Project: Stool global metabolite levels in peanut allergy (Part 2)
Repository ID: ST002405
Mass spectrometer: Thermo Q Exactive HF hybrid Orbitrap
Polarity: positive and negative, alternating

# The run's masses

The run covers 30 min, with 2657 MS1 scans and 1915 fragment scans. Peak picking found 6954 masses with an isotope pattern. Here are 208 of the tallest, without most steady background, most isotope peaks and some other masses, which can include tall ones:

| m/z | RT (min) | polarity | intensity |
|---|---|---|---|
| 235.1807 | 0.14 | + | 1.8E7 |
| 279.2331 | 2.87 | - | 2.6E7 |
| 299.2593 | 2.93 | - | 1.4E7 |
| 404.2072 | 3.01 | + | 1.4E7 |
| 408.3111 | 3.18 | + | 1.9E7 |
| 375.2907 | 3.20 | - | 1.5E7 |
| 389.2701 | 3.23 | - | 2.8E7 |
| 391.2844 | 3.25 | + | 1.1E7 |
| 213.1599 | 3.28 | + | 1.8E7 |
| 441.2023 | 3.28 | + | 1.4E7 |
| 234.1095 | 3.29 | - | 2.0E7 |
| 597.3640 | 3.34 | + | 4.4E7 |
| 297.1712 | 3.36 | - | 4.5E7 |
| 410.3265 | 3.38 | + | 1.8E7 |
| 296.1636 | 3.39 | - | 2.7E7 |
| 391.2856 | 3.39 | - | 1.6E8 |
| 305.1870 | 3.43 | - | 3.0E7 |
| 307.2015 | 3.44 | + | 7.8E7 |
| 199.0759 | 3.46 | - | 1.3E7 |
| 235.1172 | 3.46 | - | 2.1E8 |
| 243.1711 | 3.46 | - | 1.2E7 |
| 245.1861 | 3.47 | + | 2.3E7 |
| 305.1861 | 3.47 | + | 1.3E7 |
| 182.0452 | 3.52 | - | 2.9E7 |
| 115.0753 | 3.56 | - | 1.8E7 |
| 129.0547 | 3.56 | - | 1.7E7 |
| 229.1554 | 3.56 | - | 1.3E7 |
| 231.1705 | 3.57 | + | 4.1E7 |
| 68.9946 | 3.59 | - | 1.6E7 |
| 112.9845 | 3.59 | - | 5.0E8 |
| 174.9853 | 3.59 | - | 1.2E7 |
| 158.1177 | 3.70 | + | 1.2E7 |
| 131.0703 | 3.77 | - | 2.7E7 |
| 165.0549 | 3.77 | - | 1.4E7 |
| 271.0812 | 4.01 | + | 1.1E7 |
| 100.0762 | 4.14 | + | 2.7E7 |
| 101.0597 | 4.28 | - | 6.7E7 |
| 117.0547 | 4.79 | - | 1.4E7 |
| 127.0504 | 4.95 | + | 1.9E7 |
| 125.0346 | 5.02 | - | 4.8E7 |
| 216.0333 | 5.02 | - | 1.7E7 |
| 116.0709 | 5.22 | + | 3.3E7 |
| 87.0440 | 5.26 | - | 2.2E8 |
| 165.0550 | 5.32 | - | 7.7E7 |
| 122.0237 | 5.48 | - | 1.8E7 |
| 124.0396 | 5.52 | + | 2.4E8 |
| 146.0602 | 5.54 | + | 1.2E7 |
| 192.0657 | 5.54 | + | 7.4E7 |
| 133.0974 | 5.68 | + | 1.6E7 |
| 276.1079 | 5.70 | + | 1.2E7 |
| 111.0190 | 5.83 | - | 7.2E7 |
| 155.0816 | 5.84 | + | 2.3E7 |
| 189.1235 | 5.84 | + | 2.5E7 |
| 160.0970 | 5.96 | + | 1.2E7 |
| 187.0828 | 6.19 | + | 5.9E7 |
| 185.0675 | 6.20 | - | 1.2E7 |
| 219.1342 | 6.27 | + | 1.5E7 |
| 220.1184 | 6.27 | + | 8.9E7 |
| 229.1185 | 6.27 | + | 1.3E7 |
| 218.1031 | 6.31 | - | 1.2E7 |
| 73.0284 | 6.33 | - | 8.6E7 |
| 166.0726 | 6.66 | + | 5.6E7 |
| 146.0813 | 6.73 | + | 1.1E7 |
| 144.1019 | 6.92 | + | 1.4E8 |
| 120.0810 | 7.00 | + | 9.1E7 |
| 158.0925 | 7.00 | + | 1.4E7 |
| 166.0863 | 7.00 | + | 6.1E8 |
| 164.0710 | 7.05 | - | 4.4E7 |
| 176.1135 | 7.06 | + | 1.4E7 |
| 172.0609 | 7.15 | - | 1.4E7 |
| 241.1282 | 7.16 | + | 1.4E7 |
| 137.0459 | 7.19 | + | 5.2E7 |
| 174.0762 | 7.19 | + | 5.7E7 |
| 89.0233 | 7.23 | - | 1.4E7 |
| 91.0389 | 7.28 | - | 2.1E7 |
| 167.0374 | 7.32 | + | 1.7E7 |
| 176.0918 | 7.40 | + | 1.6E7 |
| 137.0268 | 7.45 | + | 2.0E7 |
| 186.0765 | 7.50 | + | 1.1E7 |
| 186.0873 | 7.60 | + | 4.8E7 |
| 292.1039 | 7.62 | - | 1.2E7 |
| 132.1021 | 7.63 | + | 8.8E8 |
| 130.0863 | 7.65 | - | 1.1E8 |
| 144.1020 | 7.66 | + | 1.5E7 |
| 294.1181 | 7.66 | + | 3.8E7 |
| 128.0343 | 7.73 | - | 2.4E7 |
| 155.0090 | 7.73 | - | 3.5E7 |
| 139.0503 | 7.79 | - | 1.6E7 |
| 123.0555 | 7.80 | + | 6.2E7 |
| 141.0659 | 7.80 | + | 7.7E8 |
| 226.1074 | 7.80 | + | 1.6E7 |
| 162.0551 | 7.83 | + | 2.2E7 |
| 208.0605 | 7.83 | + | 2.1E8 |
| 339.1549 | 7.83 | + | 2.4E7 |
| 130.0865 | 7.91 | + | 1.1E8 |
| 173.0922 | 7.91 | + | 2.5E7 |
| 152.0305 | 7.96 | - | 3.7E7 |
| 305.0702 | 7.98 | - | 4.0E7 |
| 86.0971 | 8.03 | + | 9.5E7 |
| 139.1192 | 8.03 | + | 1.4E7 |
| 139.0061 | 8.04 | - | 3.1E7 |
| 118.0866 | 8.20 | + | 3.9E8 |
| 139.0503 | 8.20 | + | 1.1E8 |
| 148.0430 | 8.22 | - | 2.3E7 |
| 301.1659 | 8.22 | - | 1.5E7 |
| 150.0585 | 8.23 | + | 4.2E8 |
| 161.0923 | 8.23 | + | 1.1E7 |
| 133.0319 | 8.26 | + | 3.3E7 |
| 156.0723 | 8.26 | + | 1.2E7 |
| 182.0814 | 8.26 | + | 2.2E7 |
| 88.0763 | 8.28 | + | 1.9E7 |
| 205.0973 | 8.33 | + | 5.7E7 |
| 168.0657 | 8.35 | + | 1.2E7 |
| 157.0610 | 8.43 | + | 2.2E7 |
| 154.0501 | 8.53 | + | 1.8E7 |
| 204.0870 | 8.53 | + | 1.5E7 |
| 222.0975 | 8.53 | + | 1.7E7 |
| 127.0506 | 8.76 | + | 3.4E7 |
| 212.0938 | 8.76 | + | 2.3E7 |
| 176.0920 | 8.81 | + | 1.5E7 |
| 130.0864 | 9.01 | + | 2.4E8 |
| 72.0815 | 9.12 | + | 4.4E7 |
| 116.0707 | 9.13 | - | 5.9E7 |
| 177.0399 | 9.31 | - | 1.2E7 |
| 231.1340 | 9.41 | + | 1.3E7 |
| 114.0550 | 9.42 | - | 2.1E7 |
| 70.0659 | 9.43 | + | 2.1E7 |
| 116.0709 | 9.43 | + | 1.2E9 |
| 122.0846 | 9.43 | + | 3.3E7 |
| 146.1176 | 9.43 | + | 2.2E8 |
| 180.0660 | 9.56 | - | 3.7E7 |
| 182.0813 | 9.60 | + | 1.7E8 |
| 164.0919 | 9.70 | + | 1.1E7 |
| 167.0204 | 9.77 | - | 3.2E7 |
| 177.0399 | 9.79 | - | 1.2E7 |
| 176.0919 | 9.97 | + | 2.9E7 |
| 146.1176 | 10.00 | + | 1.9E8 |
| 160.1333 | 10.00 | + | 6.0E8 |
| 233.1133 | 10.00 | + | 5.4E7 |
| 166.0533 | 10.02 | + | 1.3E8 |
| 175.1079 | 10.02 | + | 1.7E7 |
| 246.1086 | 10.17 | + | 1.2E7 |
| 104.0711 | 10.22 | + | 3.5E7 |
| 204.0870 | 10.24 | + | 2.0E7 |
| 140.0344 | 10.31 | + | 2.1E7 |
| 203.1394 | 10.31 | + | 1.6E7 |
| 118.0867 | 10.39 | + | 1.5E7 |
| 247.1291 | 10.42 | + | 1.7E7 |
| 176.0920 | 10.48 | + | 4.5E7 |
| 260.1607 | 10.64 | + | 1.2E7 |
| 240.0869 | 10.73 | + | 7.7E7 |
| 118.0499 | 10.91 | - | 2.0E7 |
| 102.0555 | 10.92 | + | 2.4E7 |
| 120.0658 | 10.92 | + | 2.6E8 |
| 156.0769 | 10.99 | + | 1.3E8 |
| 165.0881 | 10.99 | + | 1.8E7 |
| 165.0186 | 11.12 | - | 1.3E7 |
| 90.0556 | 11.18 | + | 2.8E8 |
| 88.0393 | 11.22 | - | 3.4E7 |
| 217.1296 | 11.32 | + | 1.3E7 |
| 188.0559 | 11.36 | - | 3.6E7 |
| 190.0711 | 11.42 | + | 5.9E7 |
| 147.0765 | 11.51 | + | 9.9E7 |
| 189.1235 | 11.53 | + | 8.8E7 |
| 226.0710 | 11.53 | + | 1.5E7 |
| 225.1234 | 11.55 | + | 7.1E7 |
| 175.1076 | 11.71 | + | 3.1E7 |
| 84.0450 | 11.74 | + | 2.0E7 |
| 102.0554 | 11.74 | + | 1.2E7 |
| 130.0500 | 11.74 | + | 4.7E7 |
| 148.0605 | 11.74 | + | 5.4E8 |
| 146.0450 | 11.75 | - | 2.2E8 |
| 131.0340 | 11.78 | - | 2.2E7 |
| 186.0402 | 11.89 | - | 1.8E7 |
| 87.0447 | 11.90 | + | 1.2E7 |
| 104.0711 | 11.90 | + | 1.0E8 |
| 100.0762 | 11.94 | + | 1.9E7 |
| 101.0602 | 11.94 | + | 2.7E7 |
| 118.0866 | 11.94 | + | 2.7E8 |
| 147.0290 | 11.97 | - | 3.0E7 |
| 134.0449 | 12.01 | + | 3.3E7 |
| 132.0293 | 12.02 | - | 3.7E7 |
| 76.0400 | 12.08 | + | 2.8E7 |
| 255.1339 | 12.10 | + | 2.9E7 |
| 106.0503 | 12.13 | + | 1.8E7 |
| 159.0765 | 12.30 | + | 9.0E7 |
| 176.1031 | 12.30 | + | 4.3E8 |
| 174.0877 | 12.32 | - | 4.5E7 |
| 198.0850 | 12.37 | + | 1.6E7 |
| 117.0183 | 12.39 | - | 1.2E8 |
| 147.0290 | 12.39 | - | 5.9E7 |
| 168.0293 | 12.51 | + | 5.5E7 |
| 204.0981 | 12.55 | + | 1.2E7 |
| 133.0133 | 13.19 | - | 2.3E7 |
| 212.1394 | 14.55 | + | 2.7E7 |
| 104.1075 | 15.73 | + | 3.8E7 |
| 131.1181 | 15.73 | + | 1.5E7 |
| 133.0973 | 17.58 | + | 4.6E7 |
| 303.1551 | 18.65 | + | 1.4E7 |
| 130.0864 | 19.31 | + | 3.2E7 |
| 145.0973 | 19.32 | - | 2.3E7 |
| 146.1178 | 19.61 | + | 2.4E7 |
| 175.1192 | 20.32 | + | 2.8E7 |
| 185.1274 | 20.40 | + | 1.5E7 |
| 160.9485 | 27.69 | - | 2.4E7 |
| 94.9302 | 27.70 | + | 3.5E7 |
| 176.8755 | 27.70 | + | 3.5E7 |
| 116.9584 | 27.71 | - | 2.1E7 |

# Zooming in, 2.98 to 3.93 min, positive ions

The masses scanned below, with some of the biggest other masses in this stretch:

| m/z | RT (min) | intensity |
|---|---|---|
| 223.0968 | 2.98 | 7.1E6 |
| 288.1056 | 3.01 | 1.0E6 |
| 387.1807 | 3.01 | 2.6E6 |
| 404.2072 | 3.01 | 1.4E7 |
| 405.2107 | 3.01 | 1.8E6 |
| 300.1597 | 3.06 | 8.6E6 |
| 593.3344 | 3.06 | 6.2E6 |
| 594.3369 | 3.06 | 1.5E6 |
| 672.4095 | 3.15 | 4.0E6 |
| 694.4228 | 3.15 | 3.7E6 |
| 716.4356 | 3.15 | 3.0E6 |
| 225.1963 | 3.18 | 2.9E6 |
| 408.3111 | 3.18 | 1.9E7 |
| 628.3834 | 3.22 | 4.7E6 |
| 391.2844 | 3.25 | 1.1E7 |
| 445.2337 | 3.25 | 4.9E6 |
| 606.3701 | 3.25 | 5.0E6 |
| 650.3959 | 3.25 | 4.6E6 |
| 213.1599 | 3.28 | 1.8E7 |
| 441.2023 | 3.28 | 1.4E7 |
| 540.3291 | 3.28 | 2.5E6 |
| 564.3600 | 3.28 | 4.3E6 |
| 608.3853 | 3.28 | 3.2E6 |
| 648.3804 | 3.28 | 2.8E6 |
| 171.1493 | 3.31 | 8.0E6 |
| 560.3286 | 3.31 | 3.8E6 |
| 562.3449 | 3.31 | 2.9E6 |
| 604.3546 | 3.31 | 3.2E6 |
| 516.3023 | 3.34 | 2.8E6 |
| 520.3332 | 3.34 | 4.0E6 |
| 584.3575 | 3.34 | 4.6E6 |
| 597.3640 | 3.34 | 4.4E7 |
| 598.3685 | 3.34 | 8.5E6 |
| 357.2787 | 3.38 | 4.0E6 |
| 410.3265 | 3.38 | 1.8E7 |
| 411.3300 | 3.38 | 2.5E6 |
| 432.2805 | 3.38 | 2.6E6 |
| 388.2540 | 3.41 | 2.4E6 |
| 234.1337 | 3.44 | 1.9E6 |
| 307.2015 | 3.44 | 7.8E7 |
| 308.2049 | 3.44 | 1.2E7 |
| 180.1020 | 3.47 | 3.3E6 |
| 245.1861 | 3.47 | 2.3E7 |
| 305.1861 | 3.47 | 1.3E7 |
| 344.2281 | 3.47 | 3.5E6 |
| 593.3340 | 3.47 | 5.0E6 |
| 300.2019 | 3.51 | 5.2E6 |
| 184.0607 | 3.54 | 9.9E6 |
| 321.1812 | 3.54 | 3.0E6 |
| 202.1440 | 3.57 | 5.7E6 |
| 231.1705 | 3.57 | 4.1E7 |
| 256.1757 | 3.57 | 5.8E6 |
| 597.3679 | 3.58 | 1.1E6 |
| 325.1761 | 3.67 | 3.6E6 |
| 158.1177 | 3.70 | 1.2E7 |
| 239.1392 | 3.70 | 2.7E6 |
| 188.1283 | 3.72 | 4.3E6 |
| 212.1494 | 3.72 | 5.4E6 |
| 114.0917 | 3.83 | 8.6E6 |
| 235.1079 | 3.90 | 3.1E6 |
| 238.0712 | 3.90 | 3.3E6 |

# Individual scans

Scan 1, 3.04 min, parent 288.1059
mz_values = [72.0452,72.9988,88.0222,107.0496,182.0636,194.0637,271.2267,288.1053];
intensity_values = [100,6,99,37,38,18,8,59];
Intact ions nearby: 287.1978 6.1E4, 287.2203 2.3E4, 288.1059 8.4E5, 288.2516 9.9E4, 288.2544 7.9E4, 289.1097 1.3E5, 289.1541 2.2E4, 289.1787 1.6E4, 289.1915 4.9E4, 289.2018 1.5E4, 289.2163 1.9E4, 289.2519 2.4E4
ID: Likely formula C16H17NO2S ([M+H]+, ion C16H18NO2S+). Confidence 0.79. Class: Benzene and substituted derivatives.
Chance of each structure for C16H17NO2S [M+H]+: CN(C)C(=S)Oc1ccc(Cc2ccccc2O)cc1 (in silico) (0.20); none of these (0.80)
Annotated peaks: 72.0452 = C3H6NO+; 88.0222 = C3H6NS+; 107.0496 = C7H7O+; 182.0636 = C9H12NOS+; 194.0637 = C10H12NOS+; 288.1053 = C16H18NO2S+ precursor

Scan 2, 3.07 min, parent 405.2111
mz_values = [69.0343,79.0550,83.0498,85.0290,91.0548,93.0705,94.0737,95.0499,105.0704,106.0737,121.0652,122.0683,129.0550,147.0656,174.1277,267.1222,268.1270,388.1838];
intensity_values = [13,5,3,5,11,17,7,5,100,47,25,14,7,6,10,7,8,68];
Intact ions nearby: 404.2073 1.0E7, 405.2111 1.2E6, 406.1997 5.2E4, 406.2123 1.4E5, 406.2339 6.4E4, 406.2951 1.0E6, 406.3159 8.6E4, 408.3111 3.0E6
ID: Likely formula C22H26O6 ([M+NH4]+, ion C22H30NO6+). The selected precursor is its M+1 isotope peak. Confidence 0.86.

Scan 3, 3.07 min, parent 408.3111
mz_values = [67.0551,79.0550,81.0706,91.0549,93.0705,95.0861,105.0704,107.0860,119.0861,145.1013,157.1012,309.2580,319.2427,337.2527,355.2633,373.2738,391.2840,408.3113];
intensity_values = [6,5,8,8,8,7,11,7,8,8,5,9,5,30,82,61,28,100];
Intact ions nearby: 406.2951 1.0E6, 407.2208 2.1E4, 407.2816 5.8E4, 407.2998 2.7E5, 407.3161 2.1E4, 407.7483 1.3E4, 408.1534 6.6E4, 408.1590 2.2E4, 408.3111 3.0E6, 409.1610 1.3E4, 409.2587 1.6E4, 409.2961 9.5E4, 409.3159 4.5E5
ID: Tentatively 7alpha-hydroxy-3-oxo-5beta-cholan-24-oate, CC(CCC(=O)O)C1CCC2C3C(O)CC4CC(=O)CCC4(C)C3CCC12C or a related isomer (C24H38O4, [M+NH4]+). Confidence 0.65. Class: Steroids and steroid derivatives.
Annotated peaks: 67.0551 = C5H7+; 79.0550 = C6H7+; 81.0706 = C6H9+; 91.0549 = C7H7+; 93.0705 = C7H9+; 95.0861 = C7H11+; 105.0704 = C8H9+; 107.0860 = C8H11+; 119.0861 = C9H11+; 145.1013 = C11H13+; 157.1012 = C12H13+; 309.2580 = C23H33+; 319.2427 = C24H31+; 337.2527 = C24H33O+; 355.2633 = C24H35O2+; 373.2738 = C24H37O3+; 391.2840 = C24H39O4+; 408.3113 = C24H42NO4+ precursor

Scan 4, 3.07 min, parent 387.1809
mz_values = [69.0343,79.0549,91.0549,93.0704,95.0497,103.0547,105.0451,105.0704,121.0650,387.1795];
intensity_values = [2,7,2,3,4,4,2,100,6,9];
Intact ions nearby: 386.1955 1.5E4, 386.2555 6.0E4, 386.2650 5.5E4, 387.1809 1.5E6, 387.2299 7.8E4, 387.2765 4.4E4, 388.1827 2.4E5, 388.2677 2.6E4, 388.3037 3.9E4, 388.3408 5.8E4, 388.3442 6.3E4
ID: The ion is C22H27O6+. Confidence 0.99.
Annotated peaks: 79.0549 = C6H7+; 103.0547 = C8H7+; 105.0704 = C8H9+; 121.0650 = C8H9O+; 387.1795 = C22H27O6+ precursor

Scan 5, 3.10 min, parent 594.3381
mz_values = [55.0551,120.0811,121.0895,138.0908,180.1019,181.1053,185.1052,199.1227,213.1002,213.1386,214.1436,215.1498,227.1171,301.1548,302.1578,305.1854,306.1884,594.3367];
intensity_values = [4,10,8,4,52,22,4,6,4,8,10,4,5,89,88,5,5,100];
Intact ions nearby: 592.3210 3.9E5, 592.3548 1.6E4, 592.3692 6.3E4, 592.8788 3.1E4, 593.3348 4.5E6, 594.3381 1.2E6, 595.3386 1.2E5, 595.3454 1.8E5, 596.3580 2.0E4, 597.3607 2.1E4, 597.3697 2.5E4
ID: The ion is C33H45N4O6+. Confidence 0.90. Class: Tetrapyrroles and derivatives. The selected precursor is its M+1 isotope peak.

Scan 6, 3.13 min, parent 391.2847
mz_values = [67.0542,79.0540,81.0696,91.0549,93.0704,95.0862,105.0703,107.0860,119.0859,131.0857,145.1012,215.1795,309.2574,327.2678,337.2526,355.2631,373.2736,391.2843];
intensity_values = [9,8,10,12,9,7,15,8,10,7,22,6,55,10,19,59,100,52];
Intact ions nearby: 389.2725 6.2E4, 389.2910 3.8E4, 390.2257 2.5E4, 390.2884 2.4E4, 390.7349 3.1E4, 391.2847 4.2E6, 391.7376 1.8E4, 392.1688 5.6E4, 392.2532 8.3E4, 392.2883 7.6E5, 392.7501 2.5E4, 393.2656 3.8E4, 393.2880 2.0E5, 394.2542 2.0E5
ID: Comes out with scan 3, and the two masses fit one molecule, C24H38O4, as [M+NH4]+ there and [M+H]+ here. Going by this scan only: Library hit: 12-Ketolithocholic acid; C24H38O4; [M+H]+; CC(CCC(=O)O)C1CCC2C3CCC4CC(O)CCC4(C)C3CC(=O)C12C. (Lipids and lipid-like molecules / Steroids and steroid derivatives).
Annotated peaks: 79.0540 = C6H7+; 81.0696 = C6H9+; 91.0549 = C7H7+; 93.0704 = C7H9+; 95.0862 = C7H11+; 105.0703 = C8H9+; 107.0860 = C8H11+; 119.0859 = C9H11+; 131.0857 = C10H11+; 145.1012 = C11H13+; 215.1795 = C16H23+; 309.2574 = C23H33+; 327.2678 = C23H35O+; 337.2526 = C24H33O+; 355.2631 = C24H35O2+; 373.2736 = C24H37O3+; 391.2843 = C24H39O4+ precursor

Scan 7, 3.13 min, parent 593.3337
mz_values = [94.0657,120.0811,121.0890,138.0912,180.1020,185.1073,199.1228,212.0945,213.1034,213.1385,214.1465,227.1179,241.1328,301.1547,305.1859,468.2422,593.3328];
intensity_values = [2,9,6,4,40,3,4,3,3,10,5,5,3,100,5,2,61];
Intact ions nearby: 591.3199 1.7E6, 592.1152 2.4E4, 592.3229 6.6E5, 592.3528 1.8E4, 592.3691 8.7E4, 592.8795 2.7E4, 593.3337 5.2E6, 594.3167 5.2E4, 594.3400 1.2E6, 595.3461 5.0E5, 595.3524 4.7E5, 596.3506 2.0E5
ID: The ion is C33H45N4O6+. Confidence 0.92. Class: Tetrapyrroles and derivatives.
Annotated peaks: 120.0811 = C8H10N+; 180.1020 = C10H14NO2+; 199.1228 = C13H15N2+; 213.1385 = C14H17N2+; 227.1179 = C14H15N2O+; 301.1547 = C17H21N2O3+; 305.1859 = C17H25N2O3+; 593.3328 = C33H45N4O6+ precursor

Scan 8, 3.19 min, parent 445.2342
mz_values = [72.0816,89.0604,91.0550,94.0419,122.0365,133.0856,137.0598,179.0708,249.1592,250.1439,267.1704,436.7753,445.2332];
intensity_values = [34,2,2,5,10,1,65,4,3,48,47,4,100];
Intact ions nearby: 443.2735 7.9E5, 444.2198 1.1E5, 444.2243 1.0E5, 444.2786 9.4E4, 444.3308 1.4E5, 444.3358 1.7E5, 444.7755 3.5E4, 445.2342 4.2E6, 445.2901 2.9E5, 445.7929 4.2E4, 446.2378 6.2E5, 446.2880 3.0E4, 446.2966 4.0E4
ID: Tentatively JBIR-94, COc1cc(CCC(=O)NCCCCNC(=O)CCc2ccc(O)c(OC)c2)ccc1O (C24H32N2O6, [M+H]+). Confidence 0.68. Class: Phenols.
Chance of each structure for C24H32N2O6 [M+H]+: JBIR-94, COc1cc(CCC(=O)NCCCCNC(=O)CCc2ccc(O)c(OC)c2)ccc1O (0.68); none of these (0.32)
Annotated peaks: 72.0816 = C4H10N+; 122.0365 = C7H6O2+•; 137.0598 = C8H9O2+; 179.0708 = C10H11O3+; 249.1592 = C14H21N2O2+; 250.1439 = C14H20NO3+; 267.1704 = C14H23N2O3+; 445.2332 = C24H33N2O6+ precursor

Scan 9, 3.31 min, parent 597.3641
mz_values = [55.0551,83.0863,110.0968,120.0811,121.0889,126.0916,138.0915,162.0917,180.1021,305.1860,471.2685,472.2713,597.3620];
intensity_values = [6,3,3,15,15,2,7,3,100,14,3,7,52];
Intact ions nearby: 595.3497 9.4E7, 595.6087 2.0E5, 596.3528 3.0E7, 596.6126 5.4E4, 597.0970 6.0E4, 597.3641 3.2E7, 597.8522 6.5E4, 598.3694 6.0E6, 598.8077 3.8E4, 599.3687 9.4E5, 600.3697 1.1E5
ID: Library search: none. Formula: undetermined. Fragments with one fitting formula: 120.0811 C8H10N+, 55.0551 C4H7+. Often a marker: 120.0811 (phenylalanine immonium); isomers are possible.

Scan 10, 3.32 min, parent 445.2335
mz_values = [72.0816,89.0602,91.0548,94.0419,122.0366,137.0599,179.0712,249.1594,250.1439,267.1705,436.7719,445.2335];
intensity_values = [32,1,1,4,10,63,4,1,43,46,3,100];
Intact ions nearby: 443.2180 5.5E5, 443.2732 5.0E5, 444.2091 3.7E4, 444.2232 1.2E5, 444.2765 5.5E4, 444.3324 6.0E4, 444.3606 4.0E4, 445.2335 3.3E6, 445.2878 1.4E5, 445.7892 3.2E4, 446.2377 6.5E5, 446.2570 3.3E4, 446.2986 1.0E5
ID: Tentatively JBIR-94, COc1cc(CCC(=O)NCCCCNC(=O)CCc2ccc(O)c(OC)c2)ccc1O (C24H32N2O6, [M+H]+). Confidence 0.69. Class: Phenols.
Chance of each structure for C24H32N2O6 [M+H]+: JBIR-94, COc1cc(CCC(=O)NCCCCNC(=O)CCc2ccc(O)c(OC)c2)ccc1O (0.69); none of these (0.31)
Annotated peaks: 72.0816 = C4H10N+; 122.0366 = C7H6O2+•; 137.0599 = C8H9O2+; 179.0712 = C10H11O3+; 250.1439 = C14H20NO3+; 267.1705 = C14H23N2O3+; 445.2335 = C24H33N2O6+ precursor

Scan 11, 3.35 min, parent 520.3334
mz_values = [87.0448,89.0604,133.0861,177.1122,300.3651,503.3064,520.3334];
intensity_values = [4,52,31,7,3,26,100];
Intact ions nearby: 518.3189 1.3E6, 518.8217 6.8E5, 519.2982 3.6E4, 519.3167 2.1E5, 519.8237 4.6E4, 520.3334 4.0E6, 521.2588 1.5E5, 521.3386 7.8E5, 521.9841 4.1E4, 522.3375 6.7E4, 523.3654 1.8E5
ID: C22H46O12, seen as [M+NH4]+. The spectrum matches undecaethylene glycol, OCCOCCOCCOCCOCCOCCOCCOCCOCCOCCOCCO (MSI level 2). Class: Organooxygen compounds.
Annotated peaks: 87.0448 = C4H7O2+; 89.0604 = C4H9O2+; 133.0861 = C6H13O3+; 177.1122 = C8H17O4+; 503.3064 = C22H47O12+; 520.3334 = C22H50NO12+ precursor

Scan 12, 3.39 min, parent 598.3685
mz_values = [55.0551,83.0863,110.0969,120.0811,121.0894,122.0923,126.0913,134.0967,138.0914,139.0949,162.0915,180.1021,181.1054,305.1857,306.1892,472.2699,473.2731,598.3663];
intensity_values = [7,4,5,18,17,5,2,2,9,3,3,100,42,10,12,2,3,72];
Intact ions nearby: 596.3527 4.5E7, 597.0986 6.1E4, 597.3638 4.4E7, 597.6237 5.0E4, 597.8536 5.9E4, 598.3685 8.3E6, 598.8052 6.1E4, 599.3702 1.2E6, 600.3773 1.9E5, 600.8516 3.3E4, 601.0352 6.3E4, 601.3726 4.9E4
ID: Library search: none. Formula: undetermined. Fragments with one fitting formula: 120.0811 C8H10N+, 55.0551 C4H7+. Often a marker: 120.0811 (phenylalanine immonium); isomers are possible.

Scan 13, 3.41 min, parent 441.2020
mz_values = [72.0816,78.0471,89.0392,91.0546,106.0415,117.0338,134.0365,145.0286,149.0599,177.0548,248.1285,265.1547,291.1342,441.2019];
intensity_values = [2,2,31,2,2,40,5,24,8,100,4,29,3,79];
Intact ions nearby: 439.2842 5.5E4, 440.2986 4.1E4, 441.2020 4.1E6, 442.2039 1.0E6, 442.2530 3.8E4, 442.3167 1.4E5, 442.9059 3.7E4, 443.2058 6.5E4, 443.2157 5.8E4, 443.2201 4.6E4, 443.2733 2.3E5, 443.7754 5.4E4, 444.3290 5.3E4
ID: Tentative: Diferuloyl putrescine (C24H28N2O6, [M+H]+), COc1cc(C=CC(=O)NCCCCNC(=O)C=Cc2ccc(O)c(OC)c2)ccc1O, or a close isomer. (Benzenoids / Phenols).
Annotated peaks: 117.0338 = C8H5O+; 145.0286 = C9H5O2+; 149.0599 = C9H9O2+; 177.0548 = C10H9O3+; 248.1285 = C14H18NO3+; 265.1547 = C14H21N2O3+; 291.1342 = C15H19N2O4+; 441.2019 = C24H29N2O6+ precursor

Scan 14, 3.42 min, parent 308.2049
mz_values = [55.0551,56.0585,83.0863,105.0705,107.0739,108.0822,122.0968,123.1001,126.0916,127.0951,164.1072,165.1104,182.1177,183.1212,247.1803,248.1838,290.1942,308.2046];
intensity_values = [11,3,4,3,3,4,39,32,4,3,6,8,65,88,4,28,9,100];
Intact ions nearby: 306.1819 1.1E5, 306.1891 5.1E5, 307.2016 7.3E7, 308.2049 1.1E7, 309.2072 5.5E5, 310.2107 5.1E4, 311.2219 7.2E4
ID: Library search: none. Formula: undetermined. Precursor loses H2O to 290.1942, C2H4O2 to 248.1838. Fragments with one fitting formula: 122.0968 C8H12N+, 55.0551 C4H7+.

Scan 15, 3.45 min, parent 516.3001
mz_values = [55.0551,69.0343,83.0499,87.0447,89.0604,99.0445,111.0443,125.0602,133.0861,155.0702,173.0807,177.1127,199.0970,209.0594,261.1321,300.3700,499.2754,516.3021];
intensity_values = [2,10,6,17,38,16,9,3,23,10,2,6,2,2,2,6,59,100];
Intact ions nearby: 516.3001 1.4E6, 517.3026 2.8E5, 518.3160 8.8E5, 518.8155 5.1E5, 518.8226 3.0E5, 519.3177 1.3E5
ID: Likely formula C22H42O12 ([M+NH4]+, ion C22H46NO12+). Confidence 0.88.
Chance of each structure for C22H42O12 [M+NH4]+: OCCOCCOCCOCCOC1COC2C(OCCOCCOCCOCCO)COC12 (0.35); O=C(CCCCC(=O)OCCOCCOCCOCCO)OCCOCCOCCOCCO (0.16); none of these (0.49)
Annotated peaks: 69.0343 = C4H5O+; 83.0499 = C5H7O+; 87.0447 = C4H7O2+; 89.0604 = C4H9O2+; 99.0445 = C5H7O2+; 111.0443 = C6H7O2+; 125.0602 = C7H9O2+; 133.0861 = C6H13O3+; 155.0702 = C8H11O3+; 177.1127 = C8H17O4+; 499.2754 = C22H43O12+; 516.3021 = C22H46NO12+ precursor

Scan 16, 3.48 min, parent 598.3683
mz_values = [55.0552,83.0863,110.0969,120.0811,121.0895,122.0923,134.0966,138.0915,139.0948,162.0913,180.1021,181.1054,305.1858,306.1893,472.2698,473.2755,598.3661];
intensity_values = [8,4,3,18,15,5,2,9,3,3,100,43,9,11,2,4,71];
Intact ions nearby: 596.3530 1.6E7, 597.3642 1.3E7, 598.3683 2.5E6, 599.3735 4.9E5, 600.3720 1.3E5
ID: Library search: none. Formula: undetermined. Fragments with one fitting formula: 120.0811 C8H10N+, 55.0552 C4H7+. Often a marker: 120.0811 (phenylalanine immonium); isomers are possible.

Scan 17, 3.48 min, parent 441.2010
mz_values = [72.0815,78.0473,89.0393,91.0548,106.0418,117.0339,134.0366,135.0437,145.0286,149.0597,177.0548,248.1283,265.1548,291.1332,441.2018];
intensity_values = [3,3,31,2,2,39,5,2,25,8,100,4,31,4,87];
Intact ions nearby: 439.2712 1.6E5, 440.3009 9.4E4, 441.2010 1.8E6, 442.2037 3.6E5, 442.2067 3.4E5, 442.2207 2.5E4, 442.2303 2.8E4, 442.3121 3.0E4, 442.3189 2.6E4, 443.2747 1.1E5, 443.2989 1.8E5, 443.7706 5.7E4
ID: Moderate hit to Diferuloyl putrescine, COc1cc(C=CC(=O)NCCCCNC(=O)C=Cc2ccc(O)c(OC)c2)ccc1O; C24H28N2O6 as [M+H]+. The formula is firmer than the structure. Belongs to Benzenoids > Phenols.
Annotated peaks: 117.0339 = C8H5O+; 145.0286 = C9H5O2+; 149.0597 = C9H9O2+; 177.0548 = C10H9O3+; 248.1283 = C14H18NO3+; 265.1548 = C14H21N2O3+; 291.1332 = C15H19N2O4+; 441.2018 = C24H29N2O6+ precursor

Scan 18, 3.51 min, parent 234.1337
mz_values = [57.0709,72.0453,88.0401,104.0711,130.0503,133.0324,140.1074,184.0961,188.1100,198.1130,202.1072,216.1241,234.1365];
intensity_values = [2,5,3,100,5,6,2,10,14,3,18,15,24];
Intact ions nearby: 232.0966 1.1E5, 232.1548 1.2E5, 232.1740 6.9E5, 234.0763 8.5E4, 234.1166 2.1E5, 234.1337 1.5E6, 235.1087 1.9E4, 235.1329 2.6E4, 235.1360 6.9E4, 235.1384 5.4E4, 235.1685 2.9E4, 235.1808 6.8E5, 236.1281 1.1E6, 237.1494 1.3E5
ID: Tentatively Methyl pantothenate, COC(=O)CCNC(=O)C(O)C(C)(C)CO (C10H19NO5, [M+H]+). Confidence 0.62. Class: Carboxylic acids and derivatives.
Chance of each structure for C10H19NO5 [M+H]+: Methyl pantothenate, COC(=O)CCNC(=O)C(O)C(C)(C)CO (0.62); none of these (0.38)
Annotated peaks: 72.0453 = C3H6NO+; 104.0711 = C4H10NO2+; 130.0503 = C5H8NO3+; 184.0961 = C9H14NO3+; 202.1072 = C9H16NO4+; 216.1241 = C10H18NO4+; 234.1365 = C10H20NO5+ precursor

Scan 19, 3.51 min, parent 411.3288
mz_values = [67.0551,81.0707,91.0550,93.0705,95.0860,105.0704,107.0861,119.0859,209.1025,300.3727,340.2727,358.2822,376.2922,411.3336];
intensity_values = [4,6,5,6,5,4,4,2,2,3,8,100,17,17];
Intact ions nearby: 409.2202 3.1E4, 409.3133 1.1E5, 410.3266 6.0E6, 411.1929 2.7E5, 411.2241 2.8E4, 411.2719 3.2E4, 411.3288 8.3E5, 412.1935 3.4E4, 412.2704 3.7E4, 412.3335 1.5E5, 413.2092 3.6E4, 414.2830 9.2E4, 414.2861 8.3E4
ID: Ion formula probably C24H44NO4+. The selected precursor is its M+1 isotope peak.

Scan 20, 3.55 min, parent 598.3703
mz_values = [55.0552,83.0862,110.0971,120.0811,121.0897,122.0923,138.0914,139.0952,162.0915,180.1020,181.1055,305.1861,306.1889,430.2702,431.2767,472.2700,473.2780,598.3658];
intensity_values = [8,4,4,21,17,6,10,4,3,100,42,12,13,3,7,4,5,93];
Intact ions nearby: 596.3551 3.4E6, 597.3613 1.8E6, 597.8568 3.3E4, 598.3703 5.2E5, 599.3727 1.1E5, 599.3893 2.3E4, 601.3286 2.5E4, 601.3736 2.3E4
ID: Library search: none. Candidate ion formulas, none certain: C30H52N3O9+ 0.30. Fragments with one fitting formula: 120.0811 C8H10N+, 55.0552 C4H7+. Often a marker: 120.0811 (phenylalanine immonium); isomers are possible.

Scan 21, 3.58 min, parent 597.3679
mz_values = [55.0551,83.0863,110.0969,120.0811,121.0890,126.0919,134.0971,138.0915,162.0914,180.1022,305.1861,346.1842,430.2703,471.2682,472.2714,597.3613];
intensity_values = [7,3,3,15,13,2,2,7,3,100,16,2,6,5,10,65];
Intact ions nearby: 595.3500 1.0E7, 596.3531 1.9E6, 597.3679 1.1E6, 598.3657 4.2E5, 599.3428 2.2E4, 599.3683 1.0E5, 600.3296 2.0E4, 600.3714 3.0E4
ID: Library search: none. Formula: undetermined. Fragments with one fitting formula: 120.0811 C8H10N+, 55.0551 C4H7+.

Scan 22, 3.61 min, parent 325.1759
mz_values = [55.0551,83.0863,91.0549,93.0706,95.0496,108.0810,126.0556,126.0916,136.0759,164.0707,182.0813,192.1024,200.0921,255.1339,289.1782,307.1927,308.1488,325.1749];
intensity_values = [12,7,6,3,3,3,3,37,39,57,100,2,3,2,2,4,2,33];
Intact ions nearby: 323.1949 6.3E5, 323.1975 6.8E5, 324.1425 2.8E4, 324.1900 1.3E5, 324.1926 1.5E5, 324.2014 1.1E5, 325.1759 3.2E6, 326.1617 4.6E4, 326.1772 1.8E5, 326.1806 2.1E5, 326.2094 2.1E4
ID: Ion formula probably C16H25N2O5+. Another ion of the same compound would help confirm this. Confidence 0.65.
Annotated peaks: 55.0551 = C4H7+; 83.0863 = C6H11+; 91.0549 = C7H7+; 126.0916 = C7H12NO+; 136.0759 = C8H10NO+; 164.0707 = C9H10NO2+; 182.0813 = C9H12NO3+; 325.1749 = C16H25N2O5+ precursor

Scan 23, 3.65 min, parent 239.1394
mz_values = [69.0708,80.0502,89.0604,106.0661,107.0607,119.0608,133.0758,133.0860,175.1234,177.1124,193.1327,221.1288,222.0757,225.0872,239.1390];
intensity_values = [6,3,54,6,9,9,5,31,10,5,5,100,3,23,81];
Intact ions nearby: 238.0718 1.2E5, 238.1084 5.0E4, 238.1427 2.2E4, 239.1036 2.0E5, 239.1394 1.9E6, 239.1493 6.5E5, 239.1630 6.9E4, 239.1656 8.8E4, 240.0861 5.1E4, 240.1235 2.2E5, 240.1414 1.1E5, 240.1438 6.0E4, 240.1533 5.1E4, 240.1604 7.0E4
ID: Ion formula probably C12H19N2O3+. Confidence 0.87.
Annotated peaks: 69.0708 = C5H9+; 106.0661 = C7H8N+; 107.0607 = C6H7N2+; 119.0608 = C7H7N2+; 133.0758 = C8H9N2+; 175.1234 = C11H15N2+; 221.1288 = C12H17N2O2+; 239.1390 = C12H19N2O3+ precursor

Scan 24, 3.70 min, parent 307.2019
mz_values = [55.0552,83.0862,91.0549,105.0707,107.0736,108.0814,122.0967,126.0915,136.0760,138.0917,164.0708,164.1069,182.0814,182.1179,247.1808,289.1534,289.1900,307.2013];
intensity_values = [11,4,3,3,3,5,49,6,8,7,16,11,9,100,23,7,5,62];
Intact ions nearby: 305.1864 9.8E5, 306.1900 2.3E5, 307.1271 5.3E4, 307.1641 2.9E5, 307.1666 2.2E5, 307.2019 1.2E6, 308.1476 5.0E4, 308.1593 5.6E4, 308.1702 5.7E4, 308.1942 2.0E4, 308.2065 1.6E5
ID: Ion formula probably C17H27N2O3+. Confidence 0.51.
Annotated peaks: 55.0552 = C4H7+; 108.0814 = C7H10N+; 122.0967 = C8H12N+; 126.0915 = C7H12NO+; 136.0760 = C8H10NO+; 138.0917 = C8H12NO+; 164.0708 = C9H10NO2+; 164.1069 = C10H14NO+; 182.0814 = C9H12NO3+; 182.1179 = C10H16NO2+; 247.1808 = C15H23N2O+; 289.1900 = C17H25N2O2+; 307.2013 = C17H27N2O3+ precursor

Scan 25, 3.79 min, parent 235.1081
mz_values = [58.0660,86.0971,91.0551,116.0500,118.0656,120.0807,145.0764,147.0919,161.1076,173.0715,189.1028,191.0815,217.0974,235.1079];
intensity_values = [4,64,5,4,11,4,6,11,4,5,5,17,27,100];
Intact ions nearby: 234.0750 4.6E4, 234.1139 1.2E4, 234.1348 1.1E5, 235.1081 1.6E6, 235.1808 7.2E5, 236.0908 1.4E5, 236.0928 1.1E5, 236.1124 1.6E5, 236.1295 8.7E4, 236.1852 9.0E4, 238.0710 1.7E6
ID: Ion formula probably C12H15N2O3+. This spectrum alone may not be enough to confirm it. Confidence 0.82.
Chance of each structure for C12H14N2O3 [M+H]+: 4-(2-hydroxyethyl)-6,7-dimethyl-1H-quinoxaline-2,3-dione, Cc1cc2[nH]c(=O)c(=O)n(CCO)c2cc1C (0.42); none of these (0.58)
Annotated peaks: 58.0660 = C3H8N+; 91.0551 = C7H7+; 116.0500 = C8H6N+; 118.0656 = C8H8N+; 120.0807 = C8H10N+; 145.0764 = C9H9N2+; 147.0919 = C9H11N2+; 161.1076 = C10H13N2+; 173.0715 = C10H9N2O+; 189.1028 = C11H13N2O+; 191.0815 = C10H11N2O2+; 217.0974 = C12H13N2O2+; 235.1079 = C12H15N2O3+ precursor

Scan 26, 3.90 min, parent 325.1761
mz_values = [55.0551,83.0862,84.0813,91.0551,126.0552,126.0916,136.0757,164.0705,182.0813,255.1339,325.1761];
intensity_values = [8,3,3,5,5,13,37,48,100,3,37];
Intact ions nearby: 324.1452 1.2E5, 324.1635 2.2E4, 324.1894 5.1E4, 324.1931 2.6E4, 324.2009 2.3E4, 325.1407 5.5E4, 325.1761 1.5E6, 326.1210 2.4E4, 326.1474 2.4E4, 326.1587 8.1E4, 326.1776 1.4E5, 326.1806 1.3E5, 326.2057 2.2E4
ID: The ion is C16H25N2O5+. Another ion of the same compound would help confirm this. Confidence 0.91.
Annotated peaks: 55.0551 = C4H7+; 91.0551 = C7H7+; 126.0552 = C6H8NO2+; 126.0916 = C7H12NO+; 136.0757 = C8H10NO+; 164.0705 = C9H10NO2+; 182.0813 = C9H12NO3+; 325.1761 = C16H25N2O5+ precursor

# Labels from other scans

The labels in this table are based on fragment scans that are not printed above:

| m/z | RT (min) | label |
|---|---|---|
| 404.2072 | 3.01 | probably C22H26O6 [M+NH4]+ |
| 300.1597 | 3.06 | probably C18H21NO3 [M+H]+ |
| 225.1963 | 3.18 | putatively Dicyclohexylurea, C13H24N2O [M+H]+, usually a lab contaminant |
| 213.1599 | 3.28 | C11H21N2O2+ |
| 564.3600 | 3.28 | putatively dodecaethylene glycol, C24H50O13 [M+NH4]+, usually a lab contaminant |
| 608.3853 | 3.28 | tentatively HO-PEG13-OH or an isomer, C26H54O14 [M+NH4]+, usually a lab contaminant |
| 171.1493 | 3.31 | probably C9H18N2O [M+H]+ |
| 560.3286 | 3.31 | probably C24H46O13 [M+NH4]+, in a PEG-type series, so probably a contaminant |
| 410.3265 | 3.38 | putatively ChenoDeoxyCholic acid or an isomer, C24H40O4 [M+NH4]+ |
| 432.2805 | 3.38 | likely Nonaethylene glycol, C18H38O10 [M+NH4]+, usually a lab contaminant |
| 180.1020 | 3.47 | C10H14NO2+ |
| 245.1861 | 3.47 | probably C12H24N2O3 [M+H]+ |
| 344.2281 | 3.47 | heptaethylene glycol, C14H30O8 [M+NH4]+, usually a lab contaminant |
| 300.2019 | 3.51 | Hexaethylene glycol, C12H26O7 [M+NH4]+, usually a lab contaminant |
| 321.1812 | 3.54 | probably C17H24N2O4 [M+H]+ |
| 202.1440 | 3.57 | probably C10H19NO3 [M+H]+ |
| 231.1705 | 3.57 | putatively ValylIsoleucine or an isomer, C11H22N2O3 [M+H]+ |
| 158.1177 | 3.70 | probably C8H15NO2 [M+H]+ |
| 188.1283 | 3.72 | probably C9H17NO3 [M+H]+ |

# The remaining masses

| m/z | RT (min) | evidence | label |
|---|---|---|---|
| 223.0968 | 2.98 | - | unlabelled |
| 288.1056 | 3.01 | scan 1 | probably C16H17NO2S [M+H]+ |
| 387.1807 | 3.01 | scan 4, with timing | probably [M+H]+ of the molecule that gives 404.2072 (C22H26O6) |
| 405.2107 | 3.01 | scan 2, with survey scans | probably an isotope peak of 404.2072 |
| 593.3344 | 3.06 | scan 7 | C33H45N4O6+ |
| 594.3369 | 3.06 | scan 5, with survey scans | probably an isotope peak of 593.3344 |
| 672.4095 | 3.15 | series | probably a PEG-type polymer or detergent, in a series 44.026 Da apart in neutral mass |
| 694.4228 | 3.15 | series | probably a PEG-type polymer or detergent, in a series 44.026 Da apart in neutral mass |
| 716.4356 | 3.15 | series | probably a PEG-type polymer or detergent, in a series 44.026 Da apart in neutral mass |
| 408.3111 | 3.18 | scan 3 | tentatively 7alpha-hydroxy-3-oxo-5beta-cholan-24-oate or an isomer, C24H38O4 [M+NH4]+ |
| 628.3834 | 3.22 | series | probably a PEG-type polymer or detergent, in a series 44.026 Da apart in neutral mass |
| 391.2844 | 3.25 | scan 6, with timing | putatively 12-Ketolithocholic acid, C24H38O4 [M+H]+, though it may just be [M+H]+ of the molecule that gives 408.3111 (tentatively 7alpha-hydroxy-3-oxo-5beta-cholan-24-oate or an isomer) |
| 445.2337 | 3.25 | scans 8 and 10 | tentatively JBIR-94, C24H32N2O6 [M+H]+ |
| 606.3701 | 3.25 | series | probably a PEG-type polymer or detergent, in a series 44.026 Da apart in neutral mass |
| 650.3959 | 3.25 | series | probably a PEG-type polymer or detergent, in a series 44.026 Da apart in neutral mass |
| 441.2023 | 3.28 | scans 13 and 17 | tentatively Diferuloyl putrescine or an isomer, C24H28N2O6 [M+H]+ |
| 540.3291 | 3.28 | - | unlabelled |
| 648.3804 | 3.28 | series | probably a PEG-type polymer or detergent, in a series 44.026 Da apart in neutral mass |
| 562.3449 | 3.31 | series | probably a PEG-type polymer or detergent, in a series 44.026 Da apart in neutral mass |
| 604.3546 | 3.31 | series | probably a PEG-type polymer or detergent, in a series 44.026 Da apart in neutral mass |
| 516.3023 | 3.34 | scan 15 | probably C22H42O12 [M+NH4]+, in a PEG-type series, so probably a contaminant |
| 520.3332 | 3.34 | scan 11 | putatively undecaethylene glycol, C22H46O12 [M+NH4]+, usually a lab contaminant |
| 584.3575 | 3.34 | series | probably a PEG-type polymer or detergent, in a series 44.026 Da apart in neutral mass |
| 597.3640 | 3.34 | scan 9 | unlabelled |
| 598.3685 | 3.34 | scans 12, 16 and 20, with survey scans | probably an isotope peak of 597.3640 |
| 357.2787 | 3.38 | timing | probably [M+H-2H2O]+ of the molecule that gives 410.3265 (putatively ChenoDeoxyCholic acid or an isomer) |
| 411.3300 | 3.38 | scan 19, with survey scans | probably an isotope peak of 410.3265 |
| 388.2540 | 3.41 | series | probably a PEG-type polymer or detergent, in a series 44.026 Da apart in neutral mass |
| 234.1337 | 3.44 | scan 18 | tentatively Methyl pantothenate, C10H19NO5 [M+H]+ |
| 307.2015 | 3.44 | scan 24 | tentatively C17H27N2O3+ |
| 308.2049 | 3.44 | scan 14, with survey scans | probably an isotope peak of 307.2015 |
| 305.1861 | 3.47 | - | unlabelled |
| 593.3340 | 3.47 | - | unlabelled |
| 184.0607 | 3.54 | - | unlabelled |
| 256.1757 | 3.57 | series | probably a PEG-type polymer or detergent, in a series 44.026 Da apart in neutral mass |
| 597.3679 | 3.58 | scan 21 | unlabelled |
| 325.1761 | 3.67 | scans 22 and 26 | tentatively C16H25N2O5+ |
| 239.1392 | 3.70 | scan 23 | tentatively C12H19N2O3+ |
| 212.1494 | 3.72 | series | probably a PEG-type polymer or detergent, in a series 44.026 Da apart in neutral mass |
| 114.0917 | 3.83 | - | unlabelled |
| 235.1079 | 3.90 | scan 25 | tentatively C12H15N2O3+ |
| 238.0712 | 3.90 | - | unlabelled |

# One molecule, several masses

- At 3.01 min, 2 masses probably come from one molecule, C22H26O6: 404.2072 [M+NH4]+ and 387.1807 [M+H]+.
- At 3.38 min, 2 masses probably come from one molecule, putatively ChenoDeoxyCholic acid or an isomer (C24H40O4): 410.3265 [M+NH4]+ and 357.2787 [M+H-2H2O]+.